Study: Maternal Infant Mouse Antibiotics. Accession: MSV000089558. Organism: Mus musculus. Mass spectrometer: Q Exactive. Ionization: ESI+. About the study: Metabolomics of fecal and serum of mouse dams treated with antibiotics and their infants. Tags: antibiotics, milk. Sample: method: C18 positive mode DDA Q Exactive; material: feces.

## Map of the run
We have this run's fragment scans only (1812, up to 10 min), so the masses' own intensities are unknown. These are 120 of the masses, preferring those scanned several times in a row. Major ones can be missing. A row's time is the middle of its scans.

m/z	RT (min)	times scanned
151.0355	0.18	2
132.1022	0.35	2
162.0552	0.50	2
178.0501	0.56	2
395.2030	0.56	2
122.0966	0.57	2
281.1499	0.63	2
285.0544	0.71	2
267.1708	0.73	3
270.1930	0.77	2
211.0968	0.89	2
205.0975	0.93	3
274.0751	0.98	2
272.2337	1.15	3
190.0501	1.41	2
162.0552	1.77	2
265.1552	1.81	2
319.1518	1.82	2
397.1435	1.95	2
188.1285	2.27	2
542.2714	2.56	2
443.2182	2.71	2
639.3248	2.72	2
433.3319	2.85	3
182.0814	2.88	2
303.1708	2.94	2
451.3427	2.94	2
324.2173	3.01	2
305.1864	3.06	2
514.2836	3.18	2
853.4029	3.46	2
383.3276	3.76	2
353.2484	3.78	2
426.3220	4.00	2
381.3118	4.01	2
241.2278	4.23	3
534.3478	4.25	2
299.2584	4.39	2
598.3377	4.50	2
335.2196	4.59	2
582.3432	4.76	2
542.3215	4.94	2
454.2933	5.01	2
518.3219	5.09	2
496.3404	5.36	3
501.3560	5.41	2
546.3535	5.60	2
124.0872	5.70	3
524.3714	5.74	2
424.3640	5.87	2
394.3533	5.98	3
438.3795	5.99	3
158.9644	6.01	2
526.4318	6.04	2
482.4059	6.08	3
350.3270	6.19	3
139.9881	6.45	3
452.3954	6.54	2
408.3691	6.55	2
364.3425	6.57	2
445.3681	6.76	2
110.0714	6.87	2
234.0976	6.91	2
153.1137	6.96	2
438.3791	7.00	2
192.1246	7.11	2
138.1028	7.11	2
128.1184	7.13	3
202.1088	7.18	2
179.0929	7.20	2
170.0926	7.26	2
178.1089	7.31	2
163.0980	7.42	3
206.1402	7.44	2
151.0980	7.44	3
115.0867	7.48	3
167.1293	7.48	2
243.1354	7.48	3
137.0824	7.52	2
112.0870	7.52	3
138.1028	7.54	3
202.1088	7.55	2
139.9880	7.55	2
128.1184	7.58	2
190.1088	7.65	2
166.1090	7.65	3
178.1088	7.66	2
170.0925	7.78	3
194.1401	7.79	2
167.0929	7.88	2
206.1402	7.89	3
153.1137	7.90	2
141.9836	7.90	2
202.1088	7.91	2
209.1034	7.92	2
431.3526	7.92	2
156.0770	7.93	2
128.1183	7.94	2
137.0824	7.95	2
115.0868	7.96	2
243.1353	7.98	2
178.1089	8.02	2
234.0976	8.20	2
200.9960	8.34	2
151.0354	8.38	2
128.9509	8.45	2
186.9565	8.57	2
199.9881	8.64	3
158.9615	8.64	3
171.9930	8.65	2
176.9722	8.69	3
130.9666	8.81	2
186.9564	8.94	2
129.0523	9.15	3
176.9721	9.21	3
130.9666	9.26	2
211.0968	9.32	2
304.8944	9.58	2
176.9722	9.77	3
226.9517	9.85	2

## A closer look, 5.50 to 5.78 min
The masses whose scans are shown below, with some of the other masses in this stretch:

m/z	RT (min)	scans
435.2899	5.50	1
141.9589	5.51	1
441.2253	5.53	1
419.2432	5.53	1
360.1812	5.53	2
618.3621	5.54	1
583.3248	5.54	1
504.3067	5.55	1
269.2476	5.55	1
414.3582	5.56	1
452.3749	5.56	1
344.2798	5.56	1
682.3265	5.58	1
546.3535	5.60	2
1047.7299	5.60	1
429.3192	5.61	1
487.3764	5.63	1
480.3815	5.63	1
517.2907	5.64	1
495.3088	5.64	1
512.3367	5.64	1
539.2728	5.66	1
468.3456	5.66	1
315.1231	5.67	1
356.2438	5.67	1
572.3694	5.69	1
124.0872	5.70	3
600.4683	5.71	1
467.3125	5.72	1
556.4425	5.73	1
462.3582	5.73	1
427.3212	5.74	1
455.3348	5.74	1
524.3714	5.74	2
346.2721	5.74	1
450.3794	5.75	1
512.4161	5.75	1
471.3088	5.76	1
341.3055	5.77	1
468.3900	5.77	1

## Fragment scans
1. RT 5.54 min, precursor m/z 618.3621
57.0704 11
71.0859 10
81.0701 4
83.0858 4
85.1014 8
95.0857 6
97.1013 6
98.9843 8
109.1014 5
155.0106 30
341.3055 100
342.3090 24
Likely the lipid LPI 18:0 (C27H53O12P, [M+NH4]+). Confidence 0.79.
Annotated peaks:
341.3055 = C21H41O3+
155.0106 = C3H8O5P+
109.1014 = C8H13+
98.9843 = H4O4P+
97.1013 = C7H13+
95.0857 = C7H11+
85.1014 = C6H13+
83.0858 = C6H11+
81.0701 = C6H9+
71.0859 = C5H11+
57.0704 = C4H9+

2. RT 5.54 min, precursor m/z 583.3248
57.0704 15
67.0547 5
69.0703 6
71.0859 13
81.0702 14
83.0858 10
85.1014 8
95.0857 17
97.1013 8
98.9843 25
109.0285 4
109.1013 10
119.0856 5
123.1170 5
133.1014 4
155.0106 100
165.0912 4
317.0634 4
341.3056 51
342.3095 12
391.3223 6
Appears at about the same time as scan 1, and the two masses fit one molecule, C27H53O12P, as [M+NH4]+ there and [M+H-H2O]+ here. Likely the lipid LPI 18:0 (C27H53O12P, [M+H-H2O]+). Confidence 0.79.
Annotated peaks:
391.3223 = C25H43O3+
341.3056 = C21H41O3+
317.0634 = C9H18O10P+
165.0912 = C10H13O2+
155.0106 = C3H8O5P+
133.1014 = C10H13+
123.1170 = C9H15+
119.0856 = C9H11+
109.1013 = C8H13+
109.0285 = C6H5O2+
98.9843 = H4O4P+
97.1013 = C7H13+
95.0857 = C7H11+
85.1014 = C6H13+
83.0858 = C6H11+
81.0702 = C6H9+
71.0859 = C5H11+
69.0703 = C5H9+
67.0547 = C5H7+
57.0704 = C4H9+

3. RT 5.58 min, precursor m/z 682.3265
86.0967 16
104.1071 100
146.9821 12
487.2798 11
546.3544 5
Fragments with one fitting formula: 104.1071 C5H14NO+, 86.0967 C5H12N+. Often a marker: 104.1071 (choline), 86.0967 (leucine or isoleucine immonium); isomers are possible.

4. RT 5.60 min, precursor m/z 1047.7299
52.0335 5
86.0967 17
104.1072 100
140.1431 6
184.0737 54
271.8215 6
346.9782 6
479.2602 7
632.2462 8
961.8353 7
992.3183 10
Fragments with one fitting formula: 104.1072 C5H14NO+, 86.0967 C5H12N+. Often a marker: 104.1072 (choline); isomers are possible.

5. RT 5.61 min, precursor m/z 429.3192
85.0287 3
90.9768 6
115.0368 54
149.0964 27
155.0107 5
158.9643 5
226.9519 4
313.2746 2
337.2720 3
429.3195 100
Likely formula C22H46O6 ([M+Na]+, ion C22H46NaO6+). Confidence 0.91.
Annotated peaks:
429.3195 = C22H46NaO6+ precursor
337.2720 = C19H38NaO3+ (C3H8O3 lost)
313.2746 = C19H37O3+
149.0964 = C10H13O+
115.0368 = C3H8NaO3+
85.0287 = C4H5O2+

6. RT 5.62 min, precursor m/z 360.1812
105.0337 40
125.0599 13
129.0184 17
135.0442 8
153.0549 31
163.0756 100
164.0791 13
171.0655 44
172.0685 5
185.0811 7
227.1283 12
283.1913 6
Likely formula C20H22O5 ([M+NH4]+, ion C20H26NO5+). Confidence 0.71. Likely class: Benzene and substituted derivatives.
Annotated peaks:
227.1283 = C12H19O4+ (C8H7NO lost)
185.0811 = C9H13O4+ (C11H13NO lost)
171.0655 = C8H11O4+ (C12H15NO lost)
163.0756 = C10H11O2+ (C10H15NO3 lost)
153.0549 = C8H9O3+
135.0442 = C8H7O2+
129.0184 = C5H5O4+
125.0599 = C7H9O2+
105.0337 = C7H5O+

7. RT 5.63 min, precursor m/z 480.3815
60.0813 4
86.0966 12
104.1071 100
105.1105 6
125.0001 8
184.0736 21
Tentatively 2-hydroxyicosyl 2-(trimethylazaniumyl)ethyl phosphate, CCCCCCCCCCCCCCCCCCC(O)COP(=O)([O-])OCC[N+](C)(C)C or a related isomer (C25H54NO5P, [M+H]+). Confidence 0.51.
Structure candidates, most likely first:
2-hydroxyicosyl 2-(trimethylazaniumyl)ethyl phosphate, CCCCCCCCCCCCCCCCCCC(O)COP(=O)([O-])OCC[N+](C)(C)C as [M+H]+, p=0.38
CCCCCCCCCCCCCCCCOCC(CP(=O)(O)OCC[N+](C)(C)C)OC as [M+H]+, p=0.06
CCCCCCCCCCCCCCCCCC(CO)COP(=O)(O)OCC[N+](C)(C)C as [M+H]+, p=0.05
CC(C)CCCCCCCCCCCCCCC(CO)COP(=O)(O)OCC[N+](C)(C)C as [M+H]+, p=0.03
CCCCCCCCCCCCCCCCCC(COP(=O)([O-])OCC[N+](C)(C)C)OC as [M+H]+ (in silico), p=0.03
something else, p=0.45
Annotated peaks:
184.0736 = C5H15NO4P+
125.0001 = C2H6O4P+
104.1071 = C5H14NO+
86.0966 = C5H12N+
60.0813 = C3H10N+

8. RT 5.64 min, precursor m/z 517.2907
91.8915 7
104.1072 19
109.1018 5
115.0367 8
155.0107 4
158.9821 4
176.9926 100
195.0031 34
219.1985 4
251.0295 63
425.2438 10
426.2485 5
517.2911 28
Tentatively the lipid LPG O-18:2 (C24H47O8P, [M+Na]+). Confidence 0.63.
Annotated peaks:
517.2911 = C24H47NaO8P+ precursor
425.2438 = C21H39NaO5P+ (C3H8O3 lost)
251.0295 = C6H13NaO7P+
195.0031 = C3H9NaO6P+
176.9926 = C3H7NaO5P+
158.9821 = C3H5NaO4P+
115.0367 = C3H8NaO3+
109.1018 = C8H13+

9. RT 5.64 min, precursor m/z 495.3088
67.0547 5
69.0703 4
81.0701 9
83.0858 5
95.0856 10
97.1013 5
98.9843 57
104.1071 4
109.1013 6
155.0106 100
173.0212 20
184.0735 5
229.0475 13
Comes out with scan 8, and together they fit one molecule, C24H47O8P, as [M+Na]+ there and [M+H]+ here. That would make the ion C24H48O8P+.
Annotated peaks:
229.0475 = C6H14O7P+
173.0212 = C3H10O6P+
155.0106 = C3H8O5P+
109.1013 = C8H13+
98.9843 = H4O4P+
97.1013 = C7H13+
95.0856 = C7H11+
83.0858 = C6H11+
81.0701 = C6H9+
69.0703 = C5H9+
67.0547 = C5H7+

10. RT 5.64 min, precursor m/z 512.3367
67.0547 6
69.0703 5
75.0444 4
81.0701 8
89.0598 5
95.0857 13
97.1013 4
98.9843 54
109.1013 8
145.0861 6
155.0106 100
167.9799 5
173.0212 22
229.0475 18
Elutes with scan 8, and the two masses fit one molecule, C24H47O8P, as [M+Na]+ there and [M+NH4]+ here. Going by this scan only: Formula candidates: C24H51NO8P+, score 0.15. Fragments with one fitting formula: 145.0861 C7H13O3+, 109.1013 C8H13+, 95.0857 C7H11+, 81.0701 C6H9+, 67.0547 C5H7+.

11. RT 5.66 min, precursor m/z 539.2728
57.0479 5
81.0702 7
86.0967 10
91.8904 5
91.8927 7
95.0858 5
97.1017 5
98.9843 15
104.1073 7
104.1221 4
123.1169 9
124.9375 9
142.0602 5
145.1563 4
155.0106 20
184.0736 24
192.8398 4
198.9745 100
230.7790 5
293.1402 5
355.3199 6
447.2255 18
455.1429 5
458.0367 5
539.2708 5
Comes out with scan 8, and together they fit one molecule, C24H47O8P, as [M+Na]+ there and [M+2Na-H]+ here. From this scan alone: Fragments with one fitting formula: 123.1169 C9H15+, 104.1073 C5H14NO+, 86.0967 C5H12N+, 81.0702 C6H9+.

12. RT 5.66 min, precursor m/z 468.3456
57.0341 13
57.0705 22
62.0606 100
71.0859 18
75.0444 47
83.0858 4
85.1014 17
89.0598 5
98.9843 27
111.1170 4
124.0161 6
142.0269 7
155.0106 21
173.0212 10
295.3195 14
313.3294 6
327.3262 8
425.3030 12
Likely the lipid LPE O-18:0 (C23H50NO6P, [M+H]+). Confidence 0.71.
Annotated peaks:
425.3030 = C21H46O6P+ (C2H5N lost)
327.3262 = C21H43O2+ (C2H8NO4P lost)
173.0212 = C3H10O6P+
155.0106 = C3H8O5P+
142.0269 = C2H9NO4P+
124.0161 = C2H7NO3P+
111.1170 = C8H15+
98.9843 = H4O4P+
85.1014 = C6H13+
83.0858 = C6H11+
75.0444 = C3H7O2+
71.0859 = C5H11+
62.0606 = C2H8NO+
57.0705 = C4H9+
57.0341 = C3H5O+

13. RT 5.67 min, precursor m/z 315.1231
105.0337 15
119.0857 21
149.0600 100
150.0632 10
Likely Diethylene glycol dibenzoate, O=C(OCCOCCOC(=O)c1ccccc1)c1ccccc1 (C18H18O5, [M+H]+). Confidence 0.82.
Structure candidates for C18H18O5 [M+H]+, most likely first:
Diethylene glycol dibenzoate, O=C(OCCOCCOC(=O)c1ccccc1)c1ccccc1, p=0.82
something else, p=0.18
Annotated peaks:
149.0600 = C9H9O2+ (C9H10O3 lost)
119.0857 = C9H11+ (C9H8O5 lost)
105.0337 = C7H5O+ benzoyl

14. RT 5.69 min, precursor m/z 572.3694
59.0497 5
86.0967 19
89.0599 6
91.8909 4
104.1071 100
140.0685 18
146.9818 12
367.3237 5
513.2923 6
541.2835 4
Likely formula C28H56NO7P ([M+Na]+, ion C28H56NNaO7P+). Confidence 0.92. Likely class: Glycerophospholipids. This scan alone may not settle the call.
Annotated peaks:
146.9818 = C2H5NaO4P+
140.0685 = C5H11NNaO2+
104.1071 = C5H14NO+
86.0967 = C5H12N+
59.0497 = C3H7O+

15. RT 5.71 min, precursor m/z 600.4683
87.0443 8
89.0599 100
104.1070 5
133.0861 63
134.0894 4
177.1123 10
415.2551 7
Likely Polidocanol, CCCCCCCCCCCCOCCOCCOCCOCCOCCOCCOCCOCCOCCO or a close isomer (C30H62O10, [M+NH4]+). Confidence 0.85.
Annotated peaks:
415.2551 = C18H39O10+ (C12H27N lost)
177.1123 = C8H17O4+
133.0861 = C6H13O3+
89.0599 = C4H9O2+
87.0443 = C4H7O2+

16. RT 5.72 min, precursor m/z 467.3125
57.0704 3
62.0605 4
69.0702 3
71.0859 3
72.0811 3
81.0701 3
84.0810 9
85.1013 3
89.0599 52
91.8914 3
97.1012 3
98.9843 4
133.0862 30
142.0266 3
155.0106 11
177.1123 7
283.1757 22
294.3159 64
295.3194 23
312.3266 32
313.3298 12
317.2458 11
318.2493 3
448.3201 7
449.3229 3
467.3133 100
Formula candidates: C25H43N2O6+, score 0.16. Fragments with one fitting formula: 133.0862 C6H13O3+, 89.0599 C4H9O2+, 84.0810 C5H10N+, 62.0605 C2H8NO+. Often a marker: 133.0862 (polyethylene glycol unit), 89.0599 (polyethylene glycol unit); isomers are possible.

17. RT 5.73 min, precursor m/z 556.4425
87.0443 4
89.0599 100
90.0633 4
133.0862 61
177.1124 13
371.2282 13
Likely Octaethylene glycol monododecyl ether, CCCCCCCCCCCCOCCOCCOCCOCCOCCOCCOCCOCCO or a close isomer (C28H58O9, [M+NH4]+). Confidence 0.74. Likely class: Organooxygen compounds.
Annotated peaks:
371.2282 = C16H35O9+ (C12H27N lost)
177.1124 = C8H17O4+
133.0862 = C6H13O3+
89.0599 = C4H9O2+
87.0443 = C4H7O2+

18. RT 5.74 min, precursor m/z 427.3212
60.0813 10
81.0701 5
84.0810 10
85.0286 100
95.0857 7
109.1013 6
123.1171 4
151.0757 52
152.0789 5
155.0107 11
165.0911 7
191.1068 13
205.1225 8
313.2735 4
Fragments with one fitting formula: 151.0757 C9H11O2+, 109.1013 C8H13+, 95.0857 C7H11+, 85.0286 C4H5O2+, 84.0810 C5H10N+, 60.0813 C3H10N+. Often a marker: 85.0286 (the acylcarnitine marker); isomers are possible.

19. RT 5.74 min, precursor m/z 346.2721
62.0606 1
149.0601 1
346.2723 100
[M+Na]+ of NAE 18:2, C20H37NO2. Another ion of the same compound would help confirm this. Confidence 0.93.
Annotated peaks:
346.2723 = C20H37NNaO2+ precursor
62.0606 = C2H8NO+

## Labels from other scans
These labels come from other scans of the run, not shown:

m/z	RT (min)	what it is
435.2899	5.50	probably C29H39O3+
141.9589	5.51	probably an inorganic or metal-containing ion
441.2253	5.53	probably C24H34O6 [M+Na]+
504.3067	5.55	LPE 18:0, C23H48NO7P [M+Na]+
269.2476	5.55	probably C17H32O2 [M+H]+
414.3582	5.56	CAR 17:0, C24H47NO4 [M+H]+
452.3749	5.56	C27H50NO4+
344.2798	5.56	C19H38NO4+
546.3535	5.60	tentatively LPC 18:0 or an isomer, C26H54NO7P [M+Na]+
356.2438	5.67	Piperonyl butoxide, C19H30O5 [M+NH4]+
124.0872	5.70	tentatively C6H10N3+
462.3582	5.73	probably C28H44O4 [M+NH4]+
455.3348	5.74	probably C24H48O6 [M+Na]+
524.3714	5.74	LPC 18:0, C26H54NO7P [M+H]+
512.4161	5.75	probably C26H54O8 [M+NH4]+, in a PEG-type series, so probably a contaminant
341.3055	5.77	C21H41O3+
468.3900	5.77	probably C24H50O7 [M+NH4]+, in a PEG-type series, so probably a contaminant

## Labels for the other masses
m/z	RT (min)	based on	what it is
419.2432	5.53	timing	probably [M+H]+ of the molecule that gives 441.2253 (C24H34O6)
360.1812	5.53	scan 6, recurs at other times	probably C20H22O5 [M+NH4]+ (perhaps background, or a peak's tail)
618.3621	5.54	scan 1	likely LPI 18:0, C27H53O12P [M+NH4]+
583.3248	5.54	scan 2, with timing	probably [M+H-H2O]+ of the molecule that gives 618.3621 (likely LPI 18:0)
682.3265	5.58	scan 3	unassigned
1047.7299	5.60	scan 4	unassigned
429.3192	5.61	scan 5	probably C22H46O6 [M+Na]+
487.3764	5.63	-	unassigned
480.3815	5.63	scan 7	tentatively 2-hydroxyicosyl 2-(trimethylazaniumyl)ethyl phosphate or an isomer, C25H54NO5P [M+H]+
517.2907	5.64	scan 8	tentatively LPG O-18:2, C24H47O8P [M+Na]+
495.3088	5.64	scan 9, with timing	probably [M+H]+ of the molecule that gives 517.2907 (tentatively LPG O-18:2)
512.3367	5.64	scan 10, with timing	probably [M+NH4]+ of the molecule that gives 517.2907 (tentatively LPG O-18:2)
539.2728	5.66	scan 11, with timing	probably [M+2Na-H]+ of the molecule that gives 517.2907 (tentatively LPG O-18:2)
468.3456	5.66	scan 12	likely LPE O-18:0, C23H50NO6P [M+H]+
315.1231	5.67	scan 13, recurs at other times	likely Diethylene glycol dibenzoate, C18H18O5 [M+H]+, usually a lab contaminant (perhaps background, or a peak's tail)
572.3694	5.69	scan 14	probably C28H56NO7P [M+Na]+
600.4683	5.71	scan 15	likely Polidocanol or an isomer, C30H62O10 [M+NH4]+, usually a lab contaminant
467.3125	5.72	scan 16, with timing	probably [M+Na]+ of the molecule that gives 462.3582 (C28H44O4)
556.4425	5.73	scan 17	likely Octaethylene glycol monododecyl ether or an isomer, C28H58O9 [M+NH4]+, usually a lab contaminant
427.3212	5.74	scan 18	unassigned
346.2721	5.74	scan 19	likely NAE 18:2, C20H37NO2 [M+Na]+
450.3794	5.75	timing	probably [M+NH4]+ of the molecule that gives 455.3348 (C24H48O6)
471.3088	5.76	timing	probably [M+K]+ of the molecule that gives 455.3348 (C24H48O6)

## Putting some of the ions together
- At 5.53 min, 2 masses probably come from one molecule, C24H34O6: 441.2253 [M+Na]+ and 419.2432 [M+H]+.
- At 5.54 min, 2 masses probably come from one molecule, likely LPI 18:0 (C27H53O12P): 618.3621 [M+NH4]+ and 583.3248 [M+H-H2O]+.
- At 5.64 min, 4 masses probably come from one molecule, tentatively LPG O-18:2 (C24H47O8P): 517.2907 [M+Na]+, 495.3088 [M+H]+, 512.3367 [M+NH4]+ and 539.2728 [M+2Na-H]+.
- At 5.73 min, 2 masses probably come from one molecule, C28H44O4: 462.3582 [M+NH4]+ and 467.3125 [M+Na]+.
- At 5.74 min, 3 masses probably come from one molecule, C24H48O6: 455.3348 [M+Na]+, 450.3794 [M+NH4]+ and 471.3088 [M+K]+.